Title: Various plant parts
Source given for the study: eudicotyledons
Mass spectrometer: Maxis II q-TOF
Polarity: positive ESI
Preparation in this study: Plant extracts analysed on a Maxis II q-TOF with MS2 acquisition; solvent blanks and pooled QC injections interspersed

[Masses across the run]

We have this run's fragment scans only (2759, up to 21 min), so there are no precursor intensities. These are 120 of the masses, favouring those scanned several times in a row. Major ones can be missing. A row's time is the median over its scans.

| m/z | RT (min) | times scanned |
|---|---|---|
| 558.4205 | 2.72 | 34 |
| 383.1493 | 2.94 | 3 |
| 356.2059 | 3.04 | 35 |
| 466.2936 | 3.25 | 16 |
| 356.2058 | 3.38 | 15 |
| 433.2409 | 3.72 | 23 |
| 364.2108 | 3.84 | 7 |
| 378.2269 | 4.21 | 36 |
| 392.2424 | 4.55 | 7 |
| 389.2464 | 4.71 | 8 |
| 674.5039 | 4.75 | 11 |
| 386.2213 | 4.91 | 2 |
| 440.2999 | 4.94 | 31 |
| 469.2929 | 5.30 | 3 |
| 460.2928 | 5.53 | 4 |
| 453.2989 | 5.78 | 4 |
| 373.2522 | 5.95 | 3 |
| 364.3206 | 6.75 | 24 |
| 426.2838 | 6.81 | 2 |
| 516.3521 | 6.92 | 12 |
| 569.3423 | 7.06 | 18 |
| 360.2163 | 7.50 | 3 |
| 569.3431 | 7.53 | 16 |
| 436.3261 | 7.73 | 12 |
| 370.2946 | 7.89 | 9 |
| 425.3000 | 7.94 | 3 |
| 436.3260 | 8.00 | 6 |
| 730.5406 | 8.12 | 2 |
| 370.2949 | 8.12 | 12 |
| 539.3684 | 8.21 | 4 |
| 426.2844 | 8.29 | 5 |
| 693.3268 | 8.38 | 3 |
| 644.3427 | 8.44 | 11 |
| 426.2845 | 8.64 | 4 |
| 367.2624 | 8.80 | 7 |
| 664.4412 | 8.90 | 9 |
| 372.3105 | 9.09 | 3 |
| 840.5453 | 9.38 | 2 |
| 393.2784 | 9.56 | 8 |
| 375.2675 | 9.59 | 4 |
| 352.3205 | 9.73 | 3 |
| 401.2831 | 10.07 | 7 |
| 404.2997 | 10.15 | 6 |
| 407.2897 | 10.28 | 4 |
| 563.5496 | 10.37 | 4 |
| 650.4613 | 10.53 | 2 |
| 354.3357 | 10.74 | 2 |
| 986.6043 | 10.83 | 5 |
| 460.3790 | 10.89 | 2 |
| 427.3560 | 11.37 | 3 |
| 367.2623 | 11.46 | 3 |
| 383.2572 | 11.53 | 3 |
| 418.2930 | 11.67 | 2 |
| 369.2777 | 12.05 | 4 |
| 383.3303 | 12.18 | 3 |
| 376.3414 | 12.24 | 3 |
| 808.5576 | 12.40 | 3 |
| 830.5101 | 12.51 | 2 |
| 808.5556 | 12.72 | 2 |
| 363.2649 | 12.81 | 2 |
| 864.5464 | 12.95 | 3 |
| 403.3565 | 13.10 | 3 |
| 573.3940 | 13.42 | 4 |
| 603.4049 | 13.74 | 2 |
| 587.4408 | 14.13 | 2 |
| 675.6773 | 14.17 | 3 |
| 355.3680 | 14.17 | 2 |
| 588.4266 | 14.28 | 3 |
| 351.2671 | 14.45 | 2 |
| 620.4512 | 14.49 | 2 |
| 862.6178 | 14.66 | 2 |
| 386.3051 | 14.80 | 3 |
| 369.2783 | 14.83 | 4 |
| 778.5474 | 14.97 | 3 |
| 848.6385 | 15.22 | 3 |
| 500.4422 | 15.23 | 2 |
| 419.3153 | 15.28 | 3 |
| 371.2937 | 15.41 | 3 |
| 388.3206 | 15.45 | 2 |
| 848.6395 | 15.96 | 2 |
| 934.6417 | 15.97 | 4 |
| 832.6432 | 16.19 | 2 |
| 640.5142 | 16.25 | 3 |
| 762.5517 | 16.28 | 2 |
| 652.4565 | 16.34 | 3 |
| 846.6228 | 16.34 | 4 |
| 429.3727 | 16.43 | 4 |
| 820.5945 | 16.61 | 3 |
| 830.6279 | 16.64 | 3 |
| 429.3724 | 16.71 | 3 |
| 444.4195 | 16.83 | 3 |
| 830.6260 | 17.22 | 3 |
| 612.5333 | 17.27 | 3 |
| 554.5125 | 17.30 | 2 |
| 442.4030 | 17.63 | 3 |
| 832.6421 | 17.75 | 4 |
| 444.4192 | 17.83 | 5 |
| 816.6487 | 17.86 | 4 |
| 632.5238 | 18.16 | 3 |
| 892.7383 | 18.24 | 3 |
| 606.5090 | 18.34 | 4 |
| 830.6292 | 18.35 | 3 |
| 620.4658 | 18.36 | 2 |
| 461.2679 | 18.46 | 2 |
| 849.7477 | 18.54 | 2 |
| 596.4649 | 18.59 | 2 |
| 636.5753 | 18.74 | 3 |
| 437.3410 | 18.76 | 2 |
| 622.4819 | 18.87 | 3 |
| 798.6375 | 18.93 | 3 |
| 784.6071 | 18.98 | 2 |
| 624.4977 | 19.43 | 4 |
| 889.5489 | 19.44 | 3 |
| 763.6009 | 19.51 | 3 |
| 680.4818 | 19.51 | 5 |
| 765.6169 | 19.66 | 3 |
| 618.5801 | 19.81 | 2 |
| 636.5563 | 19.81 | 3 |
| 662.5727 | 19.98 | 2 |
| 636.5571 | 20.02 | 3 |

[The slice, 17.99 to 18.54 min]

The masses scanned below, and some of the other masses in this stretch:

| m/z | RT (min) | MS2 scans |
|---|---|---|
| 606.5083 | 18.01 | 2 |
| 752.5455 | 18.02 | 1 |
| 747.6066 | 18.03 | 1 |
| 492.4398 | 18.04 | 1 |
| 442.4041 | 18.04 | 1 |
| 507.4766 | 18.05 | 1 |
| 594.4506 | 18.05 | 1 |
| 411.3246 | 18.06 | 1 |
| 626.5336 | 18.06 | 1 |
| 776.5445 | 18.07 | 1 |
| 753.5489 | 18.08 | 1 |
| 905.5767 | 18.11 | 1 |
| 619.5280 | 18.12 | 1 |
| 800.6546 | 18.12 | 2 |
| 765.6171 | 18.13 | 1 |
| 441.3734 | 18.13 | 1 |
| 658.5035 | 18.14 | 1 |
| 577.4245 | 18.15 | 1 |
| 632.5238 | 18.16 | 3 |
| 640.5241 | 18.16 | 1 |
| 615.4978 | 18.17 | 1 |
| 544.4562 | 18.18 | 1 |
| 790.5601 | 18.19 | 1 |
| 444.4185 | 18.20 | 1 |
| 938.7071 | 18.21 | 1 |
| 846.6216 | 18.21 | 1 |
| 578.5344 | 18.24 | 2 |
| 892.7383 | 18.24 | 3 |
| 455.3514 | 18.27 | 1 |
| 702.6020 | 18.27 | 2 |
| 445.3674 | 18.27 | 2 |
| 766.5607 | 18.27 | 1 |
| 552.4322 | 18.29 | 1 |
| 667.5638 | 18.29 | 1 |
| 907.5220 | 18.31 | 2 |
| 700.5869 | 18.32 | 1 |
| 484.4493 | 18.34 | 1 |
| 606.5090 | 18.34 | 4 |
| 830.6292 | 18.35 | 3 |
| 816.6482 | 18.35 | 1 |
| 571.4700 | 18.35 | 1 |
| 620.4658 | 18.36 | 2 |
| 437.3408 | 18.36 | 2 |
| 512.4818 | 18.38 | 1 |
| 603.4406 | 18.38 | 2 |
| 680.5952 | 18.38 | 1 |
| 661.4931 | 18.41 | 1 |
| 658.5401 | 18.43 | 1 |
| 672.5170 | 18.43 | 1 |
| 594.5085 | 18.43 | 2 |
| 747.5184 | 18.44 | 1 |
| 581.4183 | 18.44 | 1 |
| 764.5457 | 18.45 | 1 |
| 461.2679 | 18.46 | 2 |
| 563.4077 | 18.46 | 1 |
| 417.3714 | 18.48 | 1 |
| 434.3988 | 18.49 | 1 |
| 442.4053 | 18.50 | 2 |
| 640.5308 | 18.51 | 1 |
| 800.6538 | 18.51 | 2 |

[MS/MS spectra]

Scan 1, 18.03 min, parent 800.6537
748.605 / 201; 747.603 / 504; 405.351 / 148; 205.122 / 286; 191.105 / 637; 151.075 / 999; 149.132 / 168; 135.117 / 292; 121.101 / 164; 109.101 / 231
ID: C53H86NO4+; most likely C53H82O4 as [M+NH4]+. No structure assigned.
Peak formulas, by exact mass:
  109.101: C8H13+
  151.075: C9H11O2+
  191.105: C12H15O2+
  205.122: C13H17O2+
  405.351: C30H45+
  747.603: C53H79O2+ (2 H2O + NH3 lost)

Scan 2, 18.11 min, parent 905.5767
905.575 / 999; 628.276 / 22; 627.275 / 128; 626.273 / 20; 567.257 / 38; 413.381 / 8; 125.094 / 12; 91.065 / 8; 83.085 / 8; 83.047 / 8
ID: Low-mass fragments fit 83.085 C6H11+.

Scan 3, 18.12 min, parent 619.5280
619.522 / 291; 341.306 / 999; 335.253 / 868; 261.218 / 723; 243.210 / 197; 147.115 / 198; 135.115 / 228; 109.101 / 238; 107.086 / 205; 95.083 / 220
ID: Tentative composition C39H71O5+. This scan alone may not settle the call.

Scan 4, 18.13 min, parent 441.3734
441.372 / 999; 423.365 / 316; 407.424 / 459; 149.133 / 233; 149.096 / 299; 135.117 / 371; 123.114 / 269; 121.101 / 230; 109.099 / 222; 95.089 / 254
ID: Tentative composition C30H49O2+.

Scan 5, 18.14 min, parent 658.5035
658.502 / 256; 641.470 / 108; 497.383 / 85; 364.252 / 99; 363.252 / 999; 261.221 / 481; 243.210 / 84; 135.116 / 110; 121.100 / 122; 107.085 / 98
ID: C40H68NO6+; most likely C40H64O6 as [M+NH4]+. No structure assigned. Class: Glycerolipids.
Peak formulas, by exact mass:
  107.085: C8H11+
  243.210: C18H27+
  261.221: C18H29O+
  363.252: C22H35O4+
  497.383: C29H53O6+
  658.502: precursor

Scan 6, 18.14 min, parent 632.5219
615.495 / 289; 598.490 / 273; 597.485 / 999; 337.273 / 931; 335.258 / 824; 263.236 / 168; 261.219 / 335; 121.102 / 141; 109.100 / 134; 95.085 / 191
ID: The fragments point to diacylglycerol: DG 18:2_18:3, C39H66O5, [M+NH4]+. Chain lengths come from the fragments; sn-positions and double-bond positions are open.
Peak formulas, by exact mass:
  95.085: C7H11+
  109.100: C8H13+
  261.219: C18H29O+
  263.236: C18H31O+
  335.258: C21H35O3+
  337.273: C21H37O3+
  597.485: C39H65O4+ (H2O + NH3 lost)
  615.495: C39H67O5+ (NH3 lost)

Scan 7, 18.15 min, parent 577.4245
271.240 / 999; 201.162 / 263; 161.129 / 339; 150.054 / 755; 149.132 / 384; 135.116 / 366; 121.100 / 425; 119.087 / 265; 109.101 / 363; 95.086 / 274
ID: Tentative composition C38H57O4+.

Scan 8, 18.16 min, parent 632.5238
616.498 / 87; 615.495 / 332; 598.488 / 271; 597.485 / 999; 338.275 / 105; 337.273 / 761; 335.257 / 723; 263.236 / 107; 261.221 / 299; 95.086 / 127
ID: diacylglycerol; DG 18:2_18:3; C39H66O5; [M+NH4]+.
Peak formulas, by exact mass:
  95.086: C7H11+
  261.221: C18H29O+
  263.236: C18H31O+
  335.257: C21H35O3+
  337.273: C21H37O3+
  597.485: C39H65O4+ (H2O + NH3 lost)
  615.495: C39H67O5+ (NH3 lost)

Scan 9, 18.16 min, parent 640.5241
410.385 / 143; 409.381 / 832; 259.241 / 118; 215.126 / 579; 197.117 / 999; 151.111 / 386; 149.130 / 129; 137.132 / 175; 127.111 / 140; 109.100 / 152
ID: C41H70NO4+; most likely C41H66O4 as [M+NH4]+. No structure assigned.
Peak formulas, by exact mass:
  109.100: C8H13+
  127.111: C8H15O+
  137.132: C10H17+
  151.111: C10H15O+
  197.117: C11H17O3+
  215.126: C11H19O4+
  259.241: C19H31+
  409.381: C30H49+

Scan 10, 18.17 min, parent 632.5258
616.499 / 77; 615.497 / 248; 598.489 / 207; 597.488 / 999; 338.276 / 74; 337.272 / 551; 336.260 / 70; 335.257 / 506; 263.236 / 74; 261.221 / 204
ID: The fragments point to diacylglycerol: DG 18:2_18:3, C39H66O5, [M+NH4]+.
Peak formulas, by exact mass:
  261.221: C18H29O+
  263.236: C18H31O+
  335.257: C21H35O3+
  337.272: C21H37O3+
  597.488: C39H65O4+ (H2O + NH3 lost)
  615.497: C39H67O5+ (NH3 lost)

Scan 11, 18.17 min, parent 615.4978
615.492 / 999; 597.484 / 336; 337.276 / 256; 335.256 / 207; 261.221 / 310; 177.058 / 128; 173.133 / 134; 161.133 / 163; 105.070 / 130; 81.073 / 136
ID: Appears at about the same time as scan 6, and the two masses fit one molecule, C39H66O5, as [M+NH4]+ there and [M+H]+ here. So this ion is probably C39H67O5+.

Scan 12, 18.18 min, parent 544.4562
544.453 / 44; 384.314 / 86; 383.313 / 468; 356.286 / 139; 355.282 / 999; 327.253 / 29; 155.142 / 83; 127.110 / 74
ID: C31H62NO6+; most likely C31H58O6 as [M+NH4]+. No structure assigned. Class: Glycerolipids.
Peak formulas, by exact mass:
  127.110: C8H15O+
  155.142: C10H19O+
  355.282: C21H39O4+
  383.313: C23H43O4+
  544.453: precursor

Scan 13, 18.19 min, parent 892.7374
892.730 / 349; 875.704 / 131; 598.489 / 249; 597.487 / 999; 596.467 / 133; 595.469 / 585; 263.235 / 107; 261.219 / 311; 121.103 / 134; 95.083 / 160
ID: Level 3: TG 54:8 | C57H94O6 | [M+NH4]+.
Peak formulas, by exact mass:
  263.235: C18H31O+
  595.469: C39H63O4+
  596.467: C38H62NO4+
  597.487: C39H65O4+
  892.730: precursor

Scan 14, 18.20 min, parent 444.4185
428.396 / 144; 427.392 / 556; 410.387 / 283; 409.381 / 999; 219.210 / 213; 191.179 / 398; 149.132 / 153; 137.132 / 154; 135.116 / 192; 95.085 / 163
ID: C30H54NO+; most likely C30H50O as [M+NH4]+. No structure assigned. Class: Prenol lipids.
Peak formulas, by exact mass:
  95.085: C7H11+
  137.132: C10H17+
  191.179: C14H23+
  219.210: C16H27+
  409.381: C30H49+ (H2O + NH3 lost)
  427.392: C30H51O+ (NH3 lost)

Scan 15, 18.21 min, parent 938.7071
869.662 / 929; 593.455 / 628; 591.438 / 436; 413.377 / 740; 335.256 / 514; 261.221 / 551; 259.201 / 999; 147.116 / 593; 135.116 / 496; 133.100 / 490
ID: Tentative composition C57H96NO9+.
Peak formulas, by exact mass:
  261.221: C18H29O+
  335.256: C21H35O3+
  413.377: C29H49O+
  591.438: C39H59O4+
  593.455: C39H61O4+

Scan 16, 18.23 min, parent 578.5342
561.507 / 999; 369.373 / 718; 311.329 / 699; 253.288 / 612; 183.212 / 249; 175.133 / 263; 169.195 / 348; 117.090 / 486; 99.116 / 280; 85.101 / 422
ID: C33H72NO6+; most likely C33H68O6 as [M+NH4]+. No structure assigned. Class: Organooxygen compounds.
Possible structures for C33H68O6 [M+NH4]+ (probability):
  CCCCCCCCCCCCCCCCCCOCC(C)OCC(C)OCC(C)OCC(C)OCC(C)O: 10%
  other: 90%
Peak formulas, by exact mass:
  85.101: C6H13+
  99.116: C7H15+
  117.090: C6H13O2+
  175.133: C9H19O3+
  253.288: C18H37+
  311.329: C21H43O+
  561.507: C33H69O6+ (NH3 lost)

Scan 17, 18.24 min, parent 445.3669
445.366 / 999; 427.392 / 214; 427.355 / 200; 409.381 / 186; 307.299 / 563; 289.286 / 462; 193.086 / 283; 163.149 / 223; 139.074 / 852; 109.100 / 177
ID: Ion formula C29H49O3+; adduct and structure open.
Peak formulas, by exact mass:
  109.100: C8H13+
  139.074: C8H11O2+
  193.086: C11H13O3+
  307.299: C21H39O+
  427.355: C29H47O2+ (H2O lost)
  445.366: precursor

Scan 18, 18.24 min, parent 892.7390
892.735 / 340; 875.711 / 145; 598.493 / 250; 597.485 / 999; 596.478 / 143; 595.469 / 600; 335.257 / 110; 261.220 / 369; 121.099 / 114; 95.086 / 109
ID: [M+NH4]+ of TG 54:8, C57H94O6 (rule-based lipid annotation). Only the total of carbons and double bonds is known.
Peak formulas, by exact mass:
  95.086: C7H11+
  261.220: C18H29O+
  335.257: C21H35O3+
  595.469: C39H63O4+
  596.478: C39H64O4+•
  597.485: C39H65O4+
  598.493: C39H66O4+•
  875.711: C57H95O6+ (NH3 lost)
  892.735: precursor

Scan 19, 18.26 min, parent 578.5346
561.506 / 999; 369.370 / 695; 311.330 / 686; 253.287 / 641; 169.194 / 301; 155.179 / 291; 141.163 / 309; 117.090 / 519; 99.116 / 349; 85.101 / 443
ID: C33H72NO6+; most likely C33H68O6 as [M+NH4]+. No structure assigned. Class: Organooxygen compounds.
Possible structures for C33H68O6 [M+NH4]+ (probability):
  CCCCCCCCCCCCCCCCCCOCC(C)OCC(C)OCC(C)OCC(C)OCC(C)O: 10%
  other: 90%
Peak formulas, by exact mass:
  85.101: C6H13+
  99.116: C7H15+
  117.090: C6H13O2+
  141.163: C10H21+
  155.179: C11H23+
  169.194: C12H25+
  253.287: C18H37+
  311.330: C21H43O+
  561.506: C33H69O6+ (NH3 lost)

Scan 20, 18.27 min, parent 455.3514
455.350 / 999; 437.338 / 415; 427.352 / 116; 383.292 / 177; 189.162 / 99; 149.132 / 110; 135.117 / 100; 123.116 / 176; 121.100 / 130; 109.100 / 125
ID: Ion formula C30H47O3+; adduct and structure open.
Peak formulas, by exact mass:
  109.100: C8H13+
  189.162: C14H21+
  383.292: C26H39O2+ (C4H8O lost)
  437.338: C30H45O2+ (H2O lost)
  455.350: precursor

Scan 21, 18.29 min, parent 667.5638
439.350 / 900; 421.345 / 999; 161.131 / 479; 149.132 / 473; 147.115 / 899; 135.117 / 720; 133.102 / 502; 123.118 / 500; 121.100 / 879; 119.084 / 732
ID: Tentative composition C44H75O4+. Some main peaks are unassigned, so the spectrum may be mixed.

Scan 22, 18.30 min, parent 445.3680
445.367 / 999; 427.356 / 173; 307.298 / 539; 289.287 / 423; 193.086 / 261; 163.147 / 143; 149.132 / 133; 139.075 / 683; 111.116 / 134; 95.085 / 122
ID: Ion formula C29H49O3+; adduct and structure open.
Peak formulas, by exact mass:
  95.085: C7H11+
  111.116: C8H15+
  139.075: C8H11O2+
  163.147: C12H19+
  193.086: C11H13O3+
  289.287: C21H37+
  307.298: C21H39O+
  427.356: C29H47O2+ (H2O lost)
  445.367: precursor

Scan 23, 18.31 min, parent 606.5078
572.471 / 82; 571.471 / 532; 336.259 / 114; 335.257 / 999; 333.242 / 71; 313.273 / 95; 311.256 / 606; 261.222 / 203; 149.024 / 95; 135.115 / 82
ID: [M+NH4]+ of DG 16:1_18:3, C37H64O5 (rule-based lipid annotation).
Peak formulas, by exact mass:
  149.024: C8H5O3+
  311.256: C19H35O3+
  313.273: C19H37O3+
  333.242: C21H33O3+
  335.257: C21H35O3+
  571.471: C37H63O4+ (H2O + NH3 lost)

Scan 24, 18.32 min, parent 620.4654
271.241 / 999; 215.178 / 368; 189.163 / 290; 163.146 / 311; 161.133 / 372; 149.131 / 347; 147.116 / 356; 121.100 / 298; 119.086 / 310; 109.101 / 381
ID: C40H62NO4+; most likely C40H58O4 as [M+NH4]+. No structure assigned.
Peak formulas, by exact mass:
  109.101: C8H13+
  119.086: C9H11+
  189.163: C14H21+
  215.178: C16H23+
  271.241: C20H31+

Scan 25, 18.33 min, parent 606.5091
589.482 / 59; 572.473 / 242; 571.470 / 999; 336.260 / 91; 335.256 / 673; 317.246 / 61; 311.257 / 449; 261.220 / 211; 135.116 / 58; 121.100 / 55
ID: [M+NH4]+ of DG 16:1_18:3, C37H64O5 (rule-based lipid annotation).
Peak formulas, by exact mass:
  261.220: C18H29O+
  311.257: C19H35O3+
  317.246: C21H33O2+
  335.256: C21H35O3+
  571.470: C37H63O4+ (H2O + NH3 lost)
  589.482: C37H65O5+ (NH3 lost)

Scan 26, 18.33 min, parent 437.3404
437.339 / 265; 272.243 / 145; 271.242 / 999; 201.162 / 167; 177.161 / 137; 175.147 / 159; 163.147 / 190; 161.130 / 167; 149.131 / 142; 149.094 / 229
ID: Ion formula C30H45O2+; adduct and structure open. Class: Prenol lipids.
Peak formulas, by exact mass:
  163.147: C12H19+
  201.162: C15H21+
  271.242: C20H31+
  437.339: precursor

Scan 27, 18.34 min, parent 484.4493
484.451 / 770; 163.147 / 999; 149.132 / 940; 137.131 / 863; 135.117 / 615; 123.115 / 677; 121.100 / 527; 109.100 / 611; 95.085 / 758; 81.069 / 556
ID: Ion formula C33H58NO+; adduct and structure open. Class: Prenol lipids.
Peak formulas, by exact mass:
  81.069: C6H9+
  95.085: C7H11+
  109.100: C8H13+
  137.131: C10H17+
  163.147: C12H19+
  484.451: precursor

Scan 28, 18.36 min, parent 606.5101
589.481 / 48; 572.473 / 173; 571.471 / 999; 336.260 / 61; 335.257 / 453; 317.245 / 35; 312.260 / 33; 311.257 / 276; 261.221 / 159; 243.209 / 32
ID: diacylglycerol; DG 16:1_18:3; C37H64O5; [M+NH4]+.
Peak formulas, by exact mass:
  261.221: C18H29O+
  311.257: C19H35O3+
  335.257: C21H35O3+
  571.471: C37H63O4+ (H2O + NH3 lost)
  589.481: C37H65O5+ (NH3 lost)

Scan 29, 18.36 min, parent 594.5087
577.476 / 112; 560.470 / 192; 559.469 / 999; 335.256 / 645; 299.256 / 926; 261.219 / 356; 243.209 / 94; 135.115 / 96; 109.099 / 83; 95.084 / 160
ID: Fragments are those of a diacylglycerol. Mass fits DG 15:0_18:3, C36H64O5, as [M+NH4]+.
Peak formulas, by exact mass:
  95.084: C7H11+
  243.209: C18H27+
  299.256: C18H35O3+
  335.256: C21H35O3+
  559.469: C36H63O4+ (H2O + NH3 lost)

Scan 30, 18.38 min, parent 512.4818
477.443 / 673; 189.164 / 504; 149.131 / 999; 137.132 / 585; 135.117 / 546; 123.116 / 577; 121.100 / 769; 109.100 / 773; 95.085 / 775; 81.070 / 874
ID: Ion formula C35H62NO+; adduct and structure open.
Peak formulas, by exact mass:
  81.070: C6H9+
  95.085: C7H11+
  137.132: C10H17+
  189.164: C14H21+
  477.443: C35H57+ (H2O + NH3 lost)

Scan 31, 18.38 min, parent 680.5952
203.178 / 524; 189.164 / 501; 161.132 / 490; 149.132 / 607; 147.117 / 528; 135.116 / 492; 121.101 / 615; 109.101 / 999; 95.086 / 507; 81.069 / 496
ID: C45H78NO3+; most likely C45H74O3 as [M+NH4]+. No structure assigned.
Peak formulas, by exact mass:
  81.069: C6H9+
  95.086: C7H11+
  109.101: C8H13+
  189.164: C14H21+

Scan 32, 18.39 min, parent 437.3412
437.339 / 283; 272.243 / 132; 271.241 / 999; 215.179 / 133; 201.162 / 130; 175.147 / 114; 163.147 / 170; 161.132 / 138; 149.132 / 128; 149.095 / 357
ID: Ion formula C30H45O2+; adduct and structure open. Class: Prenol lipids.
Peak formulas, by exact mass:
  149.095: C10H13O+
  163.147: C12H19+
  201.162: C15H21+
  215.179: C16H23+
  271.241: C20H31+
  437.339: precursor

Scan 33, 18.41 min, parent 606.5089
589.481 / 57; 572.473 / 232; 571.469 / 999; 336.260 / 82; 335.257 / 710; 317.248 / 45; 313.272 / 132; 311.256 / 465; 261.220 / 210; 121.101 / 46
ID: diacylglycerol; DG 16:1_18:3; C37H64O5; [M+NH4]+.
Peak formulas, by exact mass:
  261.220: C18H29O+
  311.256: C19H35O3+
  313.272: C19H37O3+
  335.257: C21H35O3+
  571.469: C37H63O4+ (H2O + NH3 lost)
  589.481: C37H65O5+ (NH3 lost)

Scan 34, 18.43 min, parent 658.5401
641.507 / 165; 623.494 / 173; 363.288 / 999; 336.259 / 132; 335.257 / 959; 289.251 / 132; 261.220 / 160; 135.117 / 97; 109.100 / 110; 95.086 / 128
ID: C41H72NO5+; most likely C41H68O5 as [M+NH4]+. No structure assigned. Class: Glycerolipids.
Peak formulas, by exact mass:
  95.086: C7H11+
  109.100: C8H13+
  261.220: C18H29O+
  289.251: C20H33O+
  335.257: C21H35O3+
  363.288: C23H39O3+

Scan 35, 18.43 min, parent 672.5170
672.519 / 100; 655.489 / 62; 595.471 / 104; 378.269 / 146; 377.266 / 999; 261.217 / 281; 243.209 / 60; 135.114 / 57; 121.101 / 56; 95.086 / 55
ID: C41H70NO6+; most likely C41H66O6 as [M+NH4]+. No structure assigned. Class: Glycerolipids.
Peak formulas, by exact mass:
  95.086: C7H11+
  243.209: C18H27+
  377.266: C23H37O4+
  595.471: C39H63O4+ (C2H7NO2 lost)
  655.489: C41H67O6+ (NH3 lost)
  672.519: precursor

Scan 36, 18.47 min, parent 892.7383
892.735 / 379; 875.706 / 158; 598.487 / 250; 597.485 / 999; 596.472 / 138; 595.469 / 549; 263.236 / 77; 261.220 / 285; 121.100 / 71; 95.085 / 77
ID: [M+NH4]+ of TG 54:8, C57H94O6 (rule-based lipid annotation).
Peak formulas, by exact mass:
  95.085: C7H11+
  261.220: C18H29O+
  263.236: C18H31O+
  595.469: C39H63O4+
  597.485: C39H65O4+
  875.706: C57H95O6+ (NH3 lost)
  892.735: precursor

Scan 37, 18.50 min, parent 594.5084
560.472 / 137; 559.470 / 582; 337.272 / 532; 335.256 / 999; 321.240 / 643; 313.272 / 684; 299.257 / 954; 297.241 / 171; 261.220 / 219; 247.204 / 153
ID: Fragments are those of a diacylglycerol. Mass fits DG 33:3, C36H64O5, as [M+NH4]+.
Peak formulas, by exact mass:
  247.204: C17H27O+
  261.220: C18H29O+
  297.241: C18H33O3+
  299.257: C18H35O3+
  313.272: C19H37O3+
  321.240: C20H33O3+
  335.256: C21H35O3+
  337.272: C21H37O3+
  559.470: C36H63O4+ (H2O + NH3 lost)

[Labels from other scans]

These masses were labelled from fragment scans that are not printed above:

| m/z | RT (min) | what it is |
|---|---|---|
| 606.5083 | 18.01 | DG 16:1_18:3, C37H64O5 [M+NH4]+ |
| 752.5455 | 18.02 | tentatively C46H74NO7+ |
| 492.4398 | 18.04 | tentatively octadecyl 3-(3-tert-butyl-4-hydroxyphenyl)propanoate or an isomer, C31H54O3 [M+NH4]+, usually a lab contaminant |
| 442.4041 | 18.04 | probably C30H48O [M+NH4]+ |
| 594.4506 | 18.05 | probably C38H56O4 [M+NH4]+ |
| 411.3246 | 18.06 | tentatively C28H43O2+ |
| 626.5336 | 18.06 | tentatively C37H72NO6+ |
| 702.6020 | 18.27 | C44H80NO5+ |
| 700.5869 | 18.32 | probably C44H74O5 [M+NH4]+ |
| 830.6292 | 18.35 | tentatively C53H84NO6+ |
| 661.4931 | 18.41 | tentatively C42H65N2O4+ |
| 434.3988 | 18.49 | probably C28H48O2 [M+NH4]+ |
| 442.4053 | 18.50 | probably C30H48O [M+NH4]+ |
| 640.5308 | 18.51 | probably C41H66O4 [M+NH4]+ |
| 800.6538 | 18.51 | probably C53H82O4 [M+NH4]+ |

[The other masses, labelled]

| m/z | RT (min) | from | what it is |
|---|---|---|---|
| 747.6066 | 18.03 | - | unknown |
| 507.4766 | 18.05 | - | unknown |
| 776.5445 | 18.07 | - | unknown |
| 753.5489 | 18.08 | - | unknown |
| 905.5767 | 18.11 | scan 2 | unknown |
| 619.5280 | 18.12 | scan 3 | tentatively C39H71O5+ |
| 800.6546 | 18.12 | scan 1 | probably C53H82O4 [M+NH4]+ |
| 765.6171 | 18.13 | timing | probably [M+H-H2O]+ of the molecule that gives 800.6546 (C53H82O4) |
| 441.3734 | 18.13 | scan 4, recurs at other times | tentatively C30H49O2+ (perhaps background, or a peak's tail) |
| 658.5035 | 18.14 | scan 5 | probably C40H64O6 [M+NH4]+ |
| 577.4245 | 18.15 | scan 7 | tentatively C38H57O4+ |
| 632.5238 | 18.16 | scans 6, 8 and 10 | DG 18:2_18:3, C39H66O5 [M+NH4]+ |
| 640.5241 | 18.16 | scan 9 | probably C41H66O4 [M+NH4]+ |
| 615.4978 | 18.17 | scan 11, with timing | probably [M+H]+ of the molecule that gives 632.5238 (DG 18:2_18:3) |
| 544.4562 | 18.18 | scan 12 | probably C31H58O6 [M+NH4]+ |
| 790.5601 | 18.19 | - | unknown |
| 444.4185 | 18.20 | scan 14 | probably C30H50O [M+NH4]+ |
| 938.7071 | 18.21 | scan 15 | tentatively C57H96NO9+ |
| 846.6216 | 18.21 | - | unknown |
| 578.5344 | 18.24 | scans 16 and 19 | probably C33H68O6 [M+NH4]+ |
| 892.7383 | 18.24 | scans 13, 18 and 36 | TG 54:8, C57H94O6 [M+NH4]+ |
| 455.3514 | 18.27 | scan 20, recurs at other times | C30H47O3+ (perhaps background, or a peak's tail) |
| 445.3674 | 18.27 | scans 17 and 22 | C29H49O3+ |
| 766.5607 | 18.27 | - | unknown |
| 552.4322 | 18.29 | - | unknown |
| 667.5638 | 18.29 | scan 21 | tentatively C44H75O4+ (the spectrum may be mixed) |
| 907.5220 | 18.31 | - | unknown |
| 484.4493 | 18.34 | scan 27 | C33H58NO+ |
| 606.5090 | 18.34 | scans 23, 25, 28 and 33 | DG 16:1_18:3, C37H64O5 [M+NH4]+ |
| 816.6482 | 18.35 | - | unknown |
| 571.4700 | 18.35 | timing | probably [M+H-H2O]+ of the molecule that gives 606.5090 (DG 16:1_18:3) |
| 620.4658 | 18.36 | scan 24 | probably C40H58O4 [M+NH4]+ |
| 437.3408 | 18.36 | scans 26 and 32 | C30H45O2+ |
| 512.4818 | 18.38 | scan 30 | C35H62NO+ |
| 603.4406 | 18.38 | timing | probably [M+H]+ of the molecule that gives 620.4658 (C40H58O4) |
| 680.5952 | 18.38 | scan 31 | probably C45H74O3 [M+NH4]+ |
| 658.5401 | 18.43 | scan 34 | probably C41H68O5 [M+NH4]+ |
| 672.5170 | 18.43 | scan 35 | probably C41H66O6 [M+NH4]+ |
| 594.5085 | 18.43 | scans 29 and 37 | DG 15:0_18:3, C36H64O5 [M+NH4]+ |
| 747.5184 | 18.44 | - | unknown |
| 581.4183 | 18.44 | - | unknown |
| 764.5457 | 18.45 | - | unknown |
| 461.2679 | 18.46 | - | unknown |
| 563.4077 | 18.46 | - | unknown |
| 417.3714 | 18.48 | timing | probably [M+H]+ of the molecule that gives 434.3988 (C28H48O2) |

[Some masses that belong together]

- At 18.12 min, 2 masses probably come from one molecule, C53H82O4: 800.6546 [M+NH4]+ and 765.6171 [M+H-H2O]+.
- At 18.16 min, 2 masses probably come from one molecule, DG 18:2_18:3 (C39H66O5): 632.5238 [M+NH4]+ and 615.4978 [M+H]+.
- At 18.34 min, 2 masses probably come from one molecule, DG 16:1_18:3 (C37H64O5): 606.5090 [M+NH4]+ and 571.4700 [M+H-H2O]+.
- At 18.36 min, 2 masses probably come from one molecule, C40H58O4: 620.4658 [M+NH4]+ and 603.4406 [M+H]+.
- At 18.49 min, 2 masses probably come from one molecule, C28H48O2: 434.3988 [M+NH4]+ and 417.3714 [M+H]+.